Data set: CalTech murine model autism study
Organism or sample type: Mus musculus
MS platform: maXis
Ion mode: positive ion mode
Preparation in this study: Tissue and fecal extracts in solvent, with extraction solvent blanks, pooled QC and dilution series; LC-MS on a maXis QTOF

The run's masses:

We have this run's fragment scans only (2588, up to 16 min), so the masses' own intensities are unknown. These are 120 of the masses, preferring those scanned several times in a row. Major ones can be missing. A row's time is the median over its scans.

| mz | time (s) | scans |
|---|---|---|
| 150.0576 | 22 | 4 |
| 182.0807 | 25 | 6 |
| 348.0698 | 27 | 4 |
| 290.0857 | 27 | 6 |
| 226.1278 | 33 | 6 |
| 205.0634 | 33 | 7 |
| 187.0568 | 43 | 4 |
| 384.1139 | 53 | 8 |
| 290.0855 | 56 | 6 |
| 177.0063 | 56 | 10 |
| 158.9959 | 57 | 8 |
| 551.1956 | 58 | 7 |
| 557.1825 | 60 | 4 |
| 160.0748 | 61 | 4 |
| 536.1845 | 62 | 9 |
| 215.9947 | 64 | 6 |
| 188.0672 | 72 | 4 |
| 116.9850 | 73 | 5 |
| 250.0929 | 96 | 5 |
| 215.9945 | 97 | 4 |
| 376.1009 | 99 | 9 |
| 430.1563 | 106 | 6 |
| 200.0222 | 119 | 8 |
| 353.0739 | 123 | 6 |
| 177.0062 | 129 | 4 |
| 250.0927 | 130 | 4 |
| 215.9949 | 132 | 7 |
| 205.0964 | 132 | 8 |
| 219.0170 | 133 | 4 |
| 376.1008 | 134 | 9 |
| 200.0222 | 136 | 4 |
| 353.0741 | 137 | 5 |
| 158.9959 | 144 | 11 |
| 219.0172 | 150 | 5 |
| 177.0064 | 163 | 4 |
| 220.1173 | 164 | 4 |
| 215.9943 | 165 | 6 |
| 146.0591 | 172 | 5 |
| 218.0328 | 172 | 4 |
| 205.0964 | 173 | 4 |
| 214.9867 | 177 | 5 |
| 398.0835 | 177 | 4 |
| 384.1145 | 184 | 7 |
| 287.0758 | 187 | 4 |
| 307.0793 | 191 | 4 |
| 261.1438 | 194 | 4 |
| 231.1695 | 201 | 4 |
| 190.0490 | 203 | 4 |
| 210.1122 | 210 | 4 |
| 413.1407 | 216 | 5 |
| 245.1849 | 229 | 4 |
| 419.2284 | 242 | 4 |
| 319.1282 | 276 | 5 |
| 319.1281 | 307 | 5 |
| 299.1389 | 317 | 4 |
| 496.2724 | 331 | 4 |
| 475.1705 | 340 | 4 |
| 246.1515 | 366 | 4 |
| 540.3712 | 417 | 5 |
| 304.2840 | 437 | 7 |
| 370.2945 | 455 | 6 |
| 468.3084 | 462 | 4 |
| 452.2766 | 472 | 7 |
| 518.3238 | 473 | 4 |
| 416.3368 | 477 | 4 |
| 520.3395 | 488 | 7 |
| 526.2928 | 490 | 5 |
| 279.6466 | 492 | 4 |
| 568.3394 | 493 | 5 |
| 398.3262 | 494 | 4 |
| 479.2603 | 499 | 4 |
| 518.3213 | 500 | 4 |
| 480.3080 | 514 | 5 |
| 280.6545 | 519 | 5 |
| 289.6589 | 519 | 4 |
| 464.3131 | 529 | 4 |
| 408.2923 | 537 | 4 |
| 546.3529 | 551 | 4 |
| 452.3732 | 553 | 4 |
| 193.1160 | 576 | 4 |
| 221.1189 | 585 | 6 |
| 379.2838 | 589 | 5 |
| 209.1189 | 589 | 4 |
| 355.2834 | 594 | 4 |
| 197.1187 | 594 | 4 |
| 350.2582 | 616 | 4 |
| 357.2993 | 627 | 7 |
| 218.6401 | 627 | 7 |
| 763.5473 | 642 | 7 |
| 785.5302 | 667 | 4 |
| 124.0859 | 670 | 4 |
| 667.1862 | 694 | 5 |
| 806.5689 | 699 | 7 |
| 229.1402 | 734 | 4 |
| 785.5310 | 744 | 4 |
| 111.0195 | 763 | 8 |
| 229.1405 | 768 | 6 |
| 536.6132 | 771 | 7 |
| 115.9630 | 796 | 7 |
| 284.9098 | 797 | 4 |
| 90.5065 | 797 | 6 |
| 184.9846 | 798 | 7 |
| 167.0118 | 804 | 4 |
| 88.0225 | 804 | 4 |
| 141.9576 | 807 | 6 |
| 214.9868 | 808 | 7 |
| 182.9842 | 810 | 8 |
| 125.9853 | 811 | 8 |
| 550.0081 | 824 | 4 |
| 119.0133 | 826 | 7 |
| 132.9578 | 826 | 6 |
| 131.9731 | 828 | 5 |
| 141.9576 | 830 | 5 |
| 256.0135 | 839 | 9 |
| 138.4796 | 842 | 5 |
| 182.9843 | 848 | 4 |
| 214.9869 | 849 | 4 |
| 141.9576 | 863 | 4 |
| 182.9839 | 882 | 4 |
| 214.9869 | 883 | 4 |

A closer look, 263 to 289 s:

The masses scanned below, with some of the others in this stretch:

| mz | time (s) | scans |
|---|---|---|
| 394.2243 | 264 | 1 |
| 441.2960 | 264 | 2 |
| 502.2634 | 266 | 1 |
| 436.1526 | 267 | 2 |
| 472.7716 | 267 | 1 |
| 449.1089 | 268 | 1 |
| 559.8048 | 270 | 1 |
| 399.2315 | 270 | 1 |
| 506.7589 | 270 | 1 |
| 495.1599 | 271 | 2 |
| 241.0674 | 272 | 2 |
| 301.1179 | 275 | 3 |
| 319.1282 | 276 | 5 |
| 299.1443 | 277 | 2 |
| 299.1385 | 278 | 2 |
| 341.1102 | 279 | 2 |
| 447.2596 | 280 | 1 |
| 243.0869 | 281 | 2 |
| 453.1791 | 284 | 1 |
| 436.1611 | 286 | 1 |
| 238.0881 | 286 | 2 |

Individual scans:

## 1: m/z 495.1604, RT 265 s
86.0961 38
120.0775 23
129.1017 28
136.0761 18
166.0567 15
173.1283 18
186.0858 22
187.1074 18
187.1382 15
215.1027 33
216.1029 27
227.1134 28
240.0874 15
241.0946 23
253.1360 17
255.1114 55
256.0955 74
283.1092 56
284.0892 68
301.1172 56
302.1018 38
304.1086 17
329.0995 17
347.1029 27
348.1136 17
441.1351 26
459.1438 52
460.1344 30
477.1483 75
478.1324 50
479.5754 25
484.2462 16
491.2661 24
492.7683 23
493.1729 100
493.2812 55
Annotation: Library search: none. No confident formula. Mass differences fit NH3 to 478.1324, H2O to 477.1483. Low-mass fragments fit 129.1017 C6H13N2O+, 86.0961 C5H12N+. Often a marker: 86.0961 (leucine or isoleucine immonium); isomers are possible.

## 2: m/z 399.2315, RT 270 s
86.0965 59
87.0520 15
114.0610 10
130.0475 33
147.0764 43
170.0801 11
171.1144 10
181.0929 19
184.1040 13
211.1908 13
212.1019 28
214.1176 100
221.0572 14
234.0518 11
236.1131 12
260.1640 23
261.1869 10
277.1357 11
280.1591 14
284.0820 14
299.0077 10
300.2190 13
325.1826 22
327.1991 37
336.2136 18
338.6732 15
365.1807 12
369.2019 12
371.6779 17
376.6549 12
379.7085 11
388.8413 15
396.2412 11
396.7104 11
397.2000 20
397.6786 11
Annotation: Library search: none. No confident formula. Low-mass fragments fit 170.0801 C8H12NO3+, 86.0965 C5H12N+. Often a marker: 86.0965 (leucine or isoleucine immonium); isomers are possible.

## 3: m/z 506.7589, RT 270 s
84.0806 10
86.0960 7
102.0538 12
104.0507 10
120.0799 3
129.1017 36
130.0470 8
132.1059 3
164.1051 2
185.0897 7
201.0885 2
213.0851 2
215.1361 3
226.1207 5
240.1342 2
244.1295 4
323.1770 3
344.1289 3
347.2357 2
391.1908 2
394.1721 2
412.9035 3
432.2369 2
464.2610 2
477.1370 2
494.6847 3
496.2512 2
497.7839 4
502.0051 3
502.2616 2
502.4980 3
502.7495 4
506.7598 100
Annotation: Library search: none. No confident formula. Low-mass fragments fit 129.1017 C6H13N2O+, 120.0799 C8H10N+, 102.0538 C4H8NO2+, 86.0960 C5H12N+, 84.0806 C5H10N+. Often a marker: 86.0960 (leucine or isoleucine immonium), 84.0806 (lysine or pipecolate immonium); isomers are possible.

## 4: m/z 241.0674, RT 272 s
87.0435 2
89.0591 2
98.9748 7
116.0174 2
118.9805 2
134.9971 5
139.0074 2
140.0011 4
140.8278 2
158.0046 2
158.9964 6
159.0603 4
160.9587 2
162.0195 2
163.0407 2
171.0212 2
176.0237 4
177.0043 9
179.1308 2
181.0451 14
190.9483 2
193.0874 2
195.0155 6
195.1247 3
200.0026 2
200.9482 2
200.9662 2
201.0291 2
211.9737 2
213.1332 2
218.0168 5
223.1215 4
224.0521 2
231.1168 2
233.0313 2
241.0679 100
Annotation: Best ion formula, uncertain: C9H14NaO6+.

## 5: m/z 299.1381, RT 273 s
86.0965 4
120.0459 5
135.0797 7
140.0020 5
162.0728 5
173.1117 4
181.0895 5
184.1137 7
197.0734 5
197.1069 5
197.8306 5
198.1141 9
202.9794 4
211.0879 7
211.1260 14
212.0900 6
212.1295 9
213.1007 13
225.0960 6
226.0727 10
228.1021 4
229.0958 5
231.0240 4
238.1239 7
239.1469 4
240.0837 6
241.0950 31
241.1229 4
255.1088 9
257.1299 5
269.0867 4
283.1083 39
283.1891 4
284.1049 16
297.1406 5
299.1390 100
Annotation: Best ion formula, uncertain: C17H19N2O3+.

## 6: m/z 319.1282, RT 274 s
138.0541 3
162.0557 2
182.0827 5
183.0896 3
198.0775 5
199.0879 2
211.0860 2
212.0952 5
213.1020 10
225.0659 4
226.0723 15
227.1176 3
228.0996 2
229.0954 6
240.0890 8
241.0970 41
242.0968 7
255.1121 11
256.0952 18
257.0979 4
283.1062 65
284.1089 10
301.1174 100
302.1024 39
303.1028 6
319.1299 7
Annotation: Likely formula C16H18N2O5 ([M+H]+, ion C16H19N2O5+).
Peak formulas, by exact mass:
  319.1299 C16H19N2O5+ (precursor)
  301.1174 C16H17N2O4+ (loss of H2O)
  283.1062 C16H15N2O3+ (loss of 2 H2O)
  256.0952 C15H14NO3+ (loss of CH5NO2)
  255.1121 C15H15N2O2+ (loss of CH2O2 + H2O)
  229.0954 C13H13N2O2+ (loss of C3H6O3)
  226.0723 C13H10N2O2+•
  213.1020 C13H13N2O+ (loss of C3H6O4)

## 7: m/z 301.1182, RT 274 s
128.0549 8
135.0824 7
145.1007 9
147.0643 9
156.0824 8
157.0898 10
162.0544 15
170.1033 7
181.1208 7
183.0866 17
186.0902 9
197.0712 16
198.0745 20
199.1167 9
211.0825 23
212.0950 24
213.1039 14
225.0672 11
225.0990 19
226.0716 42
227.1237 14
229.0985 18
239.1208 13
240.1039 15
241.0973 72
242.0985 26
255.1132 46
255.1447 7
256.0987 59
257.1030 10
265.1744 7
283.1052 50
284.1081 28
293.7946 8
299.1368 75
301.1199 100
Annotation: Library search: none. No confident formula. Mass differences fit C2H4O2 to 241.0973. Low-mass fragments fit 147.0643 C6H11O4+, 145.1007 C11H13+.

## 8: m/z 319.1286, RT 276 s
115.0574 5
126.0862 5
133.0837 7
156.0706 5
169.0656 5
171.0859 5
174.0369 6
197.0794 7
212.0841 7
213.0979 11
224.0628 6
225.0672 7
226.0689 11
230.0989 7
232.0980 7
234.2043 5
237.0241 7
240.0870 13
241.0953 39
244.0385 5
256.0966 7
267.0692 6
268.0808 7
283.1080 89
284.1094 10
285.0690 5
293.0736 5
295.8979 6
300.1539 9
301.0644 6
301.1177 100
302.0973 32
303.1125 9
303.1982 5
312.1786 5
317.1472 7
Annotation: Best ion formula, uncertain: C16H19N2O5+.
Peak formulas, by exact mass:
  301.1177 C16H17N2O4+ (loss of H2O)
  241.0953 C14H13N2O2+ (loss of C2H6O3)
  240.0870 C14H12N2O2+•
  226.0689 C10H12NO5+ (loss of C6H7N)
  213.0979 C10H15NO4+•
  197.0794 C10H13O4+ (loss of C6H6N2O)

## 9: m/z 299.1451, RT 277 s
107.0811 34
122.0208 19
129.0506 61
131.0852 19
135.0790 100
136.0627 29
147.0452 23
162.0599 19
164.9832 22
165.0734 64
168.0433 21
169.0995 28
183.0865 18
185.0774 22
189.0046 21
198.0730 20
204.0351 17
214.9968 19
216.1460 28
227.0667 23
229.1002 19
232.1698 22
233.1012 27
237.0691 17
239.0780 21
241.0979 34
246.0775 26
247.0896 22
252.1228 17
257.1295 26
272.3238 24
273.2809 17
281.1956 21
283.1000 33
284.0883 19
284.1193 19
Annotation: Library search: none. No confident formula. Low-mass fragments fit 169.0995 C13H13+, 131.0852 C10H11+, 107.0811 C3H11N2O2+.

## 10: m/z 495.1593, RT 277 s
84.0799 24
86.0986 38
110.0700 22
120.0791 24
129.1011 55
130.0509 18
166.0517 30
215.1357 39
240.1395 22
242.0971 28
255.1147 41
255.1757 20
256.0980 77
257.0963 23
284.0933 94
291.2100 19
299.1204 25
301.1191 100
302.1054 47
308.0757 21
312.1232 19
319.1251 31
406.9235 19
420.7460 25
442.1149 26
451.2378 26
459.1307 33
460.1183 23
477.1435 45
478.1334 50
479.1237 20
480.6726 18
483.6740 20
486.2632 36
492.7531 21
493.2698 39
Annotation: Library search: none. No confident formula. Mass differences fit C6H8O6 to 319.1251. Low-mass fragments fit 110.0700 C5H8N3+, 84.0799 C5H10N+. Often a marker: 110.0700 (histidine immonium), 84.0799 (lysine or pipecolate immonium); isomers are possible.

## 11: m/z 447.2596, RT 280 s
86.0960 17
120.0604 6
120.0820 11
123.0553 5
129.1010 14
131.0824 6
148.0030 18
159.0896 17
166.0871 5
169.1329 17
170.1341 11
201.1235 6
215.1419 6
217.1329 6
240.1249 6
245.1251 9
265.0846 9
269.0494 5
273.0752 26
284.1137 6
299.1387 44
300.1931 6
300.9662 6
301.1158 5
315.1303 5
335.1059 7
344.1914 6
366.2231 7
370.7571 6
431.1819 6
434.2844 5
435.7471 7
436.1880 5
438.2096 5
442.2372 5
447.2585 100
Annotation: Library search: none. No confident formula. Low-mass fragments fit 169.1329 C9H17N2O+, 86.0960 C5H12N+. Often a marker: 86.0960 (leucine or isoleucine immonium); isomers are possible.

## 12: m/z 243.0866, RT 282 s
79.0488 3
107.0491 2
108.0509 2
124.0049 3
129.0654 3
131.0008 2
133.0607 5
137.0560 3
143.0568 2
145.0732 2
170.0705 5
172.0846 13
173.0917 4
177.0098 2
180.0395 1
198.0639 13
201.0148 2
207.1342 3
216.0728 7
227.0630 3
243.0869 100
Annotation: Composition C12H11N4O2+; not identified further.

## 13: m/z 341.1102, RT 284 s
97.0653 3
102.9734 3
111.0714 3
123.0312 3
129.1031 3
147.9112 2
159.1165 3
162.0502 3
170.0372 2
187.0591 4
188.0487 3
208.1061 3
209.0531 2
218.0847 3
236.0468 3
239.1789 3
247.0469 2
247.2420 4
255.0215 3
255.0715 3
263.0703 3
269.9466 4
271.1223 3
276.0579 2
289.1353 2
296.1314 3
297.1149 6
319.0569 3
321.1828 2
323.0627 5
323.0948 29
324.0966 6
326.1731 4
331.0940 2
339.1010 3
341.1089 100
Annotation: Elutes with scan 6, and together they fit one molecule, C16H18N2O5, as [M+H]+ there and [M+Na]+ here. The ion is then C16H18N2NaO5+.

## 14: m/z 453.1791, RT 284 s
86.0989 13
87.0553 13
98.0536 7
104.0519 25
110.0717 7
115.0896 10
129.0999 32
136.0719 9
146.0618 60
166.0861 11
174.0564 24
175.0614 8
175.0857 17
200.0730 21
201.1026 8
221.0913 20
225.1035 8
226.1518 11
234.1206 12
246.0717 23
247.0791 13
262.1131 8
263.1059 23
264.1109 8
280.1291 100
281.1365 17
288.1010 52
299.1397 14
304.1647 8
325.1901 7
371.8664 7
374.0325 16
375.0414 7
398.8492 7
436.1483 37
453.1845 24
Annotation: Likely formula C20H28N4O6S ([M+H]+, ion C20H29N4O6S+).
Structure candidates for C20H28N4O6S [M+H]+, most likely first:
  CSCCC(NC(C)=O)C(=O)NC(CC(N)=O)C(=O)NC(Cc1ccccc1)C(=O)O (in silico): 22%
  other: 78%
Peak formulas, by exact mass:
  304.1647 C16H22N3O3+ (loss of C4H7NO3S)
  299.1397 C14H23N2O3S+ (loss of C6H6N2O3)
  281.1365 C15H21O5+ (loss of C5H8N4OS)
  280.1291 C15H20O5+•
  263.1059 C18H15O2+
  247.0791 C8H13N3O6+•
  225.1035 C11H17N2OS+
  221.0913 C11H13N2O3+
  200.0730 C9H14NO2S+
  175.0857 C10H11N2O+
  174.0564 C7H12NO2S+
  166.0861 C9H12NO2+
  146.0618 C6H12NOS+
  104.0519 C4H10NS+
  87.0553 C3H7N2O+

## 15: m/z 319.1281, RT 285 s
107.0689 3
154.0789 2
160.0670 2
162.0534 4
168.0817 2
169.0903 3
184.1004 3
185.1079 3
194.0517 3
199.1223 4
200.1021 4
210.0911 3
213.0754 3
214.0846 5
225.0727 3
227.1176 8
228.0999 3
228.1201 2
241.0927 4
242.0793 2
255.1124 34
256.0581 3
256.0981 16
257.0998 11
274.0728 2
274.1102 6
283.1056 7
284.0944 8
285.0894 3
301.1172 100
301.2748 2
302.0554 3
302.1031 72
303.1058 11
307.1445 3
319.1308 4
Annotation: Likely formula C16H18N2O5 ([M+H]+, ion C16H19N2O5+).

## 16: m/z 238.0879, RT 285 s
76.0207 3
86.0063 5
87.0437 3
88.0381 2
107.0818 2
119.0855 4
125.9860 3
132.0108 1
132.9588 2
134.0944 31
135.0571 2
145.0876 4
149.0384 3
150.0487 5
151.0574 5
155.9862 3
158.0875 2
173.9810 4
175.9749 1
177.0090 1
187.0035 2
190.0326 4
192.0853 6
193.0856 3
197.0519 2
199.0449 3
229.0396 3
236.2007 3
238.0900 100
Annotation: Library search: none. No confident formula. Low-mass fragments fit 119.0855 C9H11+, 88.0381 C3H6NO2+, 87.0437 C4H7O2+.

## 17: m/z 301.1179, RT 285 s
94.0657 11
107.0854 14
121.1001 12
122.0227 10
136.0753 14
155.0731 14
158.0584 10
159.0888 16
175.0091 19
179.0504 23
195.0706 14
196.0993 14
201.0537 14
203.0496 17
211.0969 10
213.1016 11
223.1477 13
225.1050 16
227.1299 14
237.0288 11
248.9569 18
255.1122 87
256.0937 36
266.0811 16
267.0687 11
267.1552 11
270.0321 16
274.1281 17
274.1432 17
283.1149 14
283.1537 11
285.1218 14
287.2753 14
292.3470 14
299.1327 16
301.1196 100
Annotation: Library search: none. No confident formula. Mass differences fit CH2O2 to 255.1122. Low-mass fragments fit 136.0753 C8H10NO+, 121.1001 C9H13+, 107.0854 C8H11+. Often a marker: 136.0753 (tyrosine immonium); isomers are possible.

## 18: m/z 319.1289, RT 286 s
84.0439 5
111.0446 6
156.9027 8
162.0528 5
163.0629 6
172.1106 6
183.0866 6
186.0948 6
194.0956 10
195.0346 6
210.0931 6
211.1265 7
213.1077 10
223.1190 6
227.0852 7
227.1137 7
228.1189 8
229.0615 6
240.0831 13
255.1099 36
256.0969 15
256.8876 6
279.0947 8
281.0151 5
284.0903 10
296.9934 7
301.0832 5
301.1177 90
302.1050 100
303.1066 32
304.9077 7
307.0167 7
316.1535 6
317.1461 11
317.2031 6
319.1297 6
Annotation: Composition C16H19N2O5+; not identified further. This scan alone may not settle the call.

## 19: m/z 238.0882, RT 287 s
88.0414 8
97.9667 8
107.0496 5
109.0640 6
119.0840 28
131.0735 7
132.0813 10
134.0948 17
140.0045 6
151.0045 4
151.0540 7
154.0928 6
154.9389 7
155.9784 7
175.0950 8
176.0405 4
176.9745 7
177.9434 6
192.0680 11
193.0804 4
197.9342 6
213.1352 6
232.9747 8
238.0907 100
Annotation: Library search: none. No confident formula. Low-mass fragments fit 109.0640 C7H9O+.

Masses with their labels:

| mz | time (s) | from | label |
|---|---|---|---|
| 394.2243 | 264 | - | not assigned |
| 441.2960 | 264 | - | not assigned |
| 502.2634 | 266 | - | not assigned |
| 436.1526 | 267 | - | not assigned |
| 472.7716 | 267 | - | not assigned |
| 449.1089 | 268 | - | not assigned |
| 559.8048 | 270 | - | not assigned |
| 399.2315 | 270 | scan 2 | not assigned |
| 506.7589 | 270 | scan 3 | not assigned |
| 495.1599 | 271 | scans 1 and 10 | not assigned |
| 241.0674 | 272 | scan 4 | tentatively C9H14NaO6+ |
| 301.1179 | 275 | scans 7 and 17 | not assigned |
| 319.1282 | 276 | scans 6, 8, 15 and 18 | probably C16H18N2O5 [M+H]+ |
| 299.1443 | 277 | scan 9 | not assigned |
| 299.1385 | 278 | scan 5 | tentatively C17H19N2O3+ |
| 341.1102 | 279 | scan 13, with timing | probably [M+Na]+ of the molecule that gives 319.1282 (C16H18N2O5) |
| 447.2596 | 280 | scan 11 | not assigned |
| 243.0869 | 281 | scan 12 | probably C12H11N4O2+ |
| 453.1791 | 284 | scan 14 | probably C20H28N4O6S [M+H]+ |
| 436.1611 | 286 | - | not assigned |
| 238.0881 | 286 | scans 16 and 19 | not assigned |

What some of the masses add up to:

- At 276 s, 2 masses probably come from one molecule, C16H18N2O5: 319.1282 [M+H]+ and 341.1102 [M+Na]+.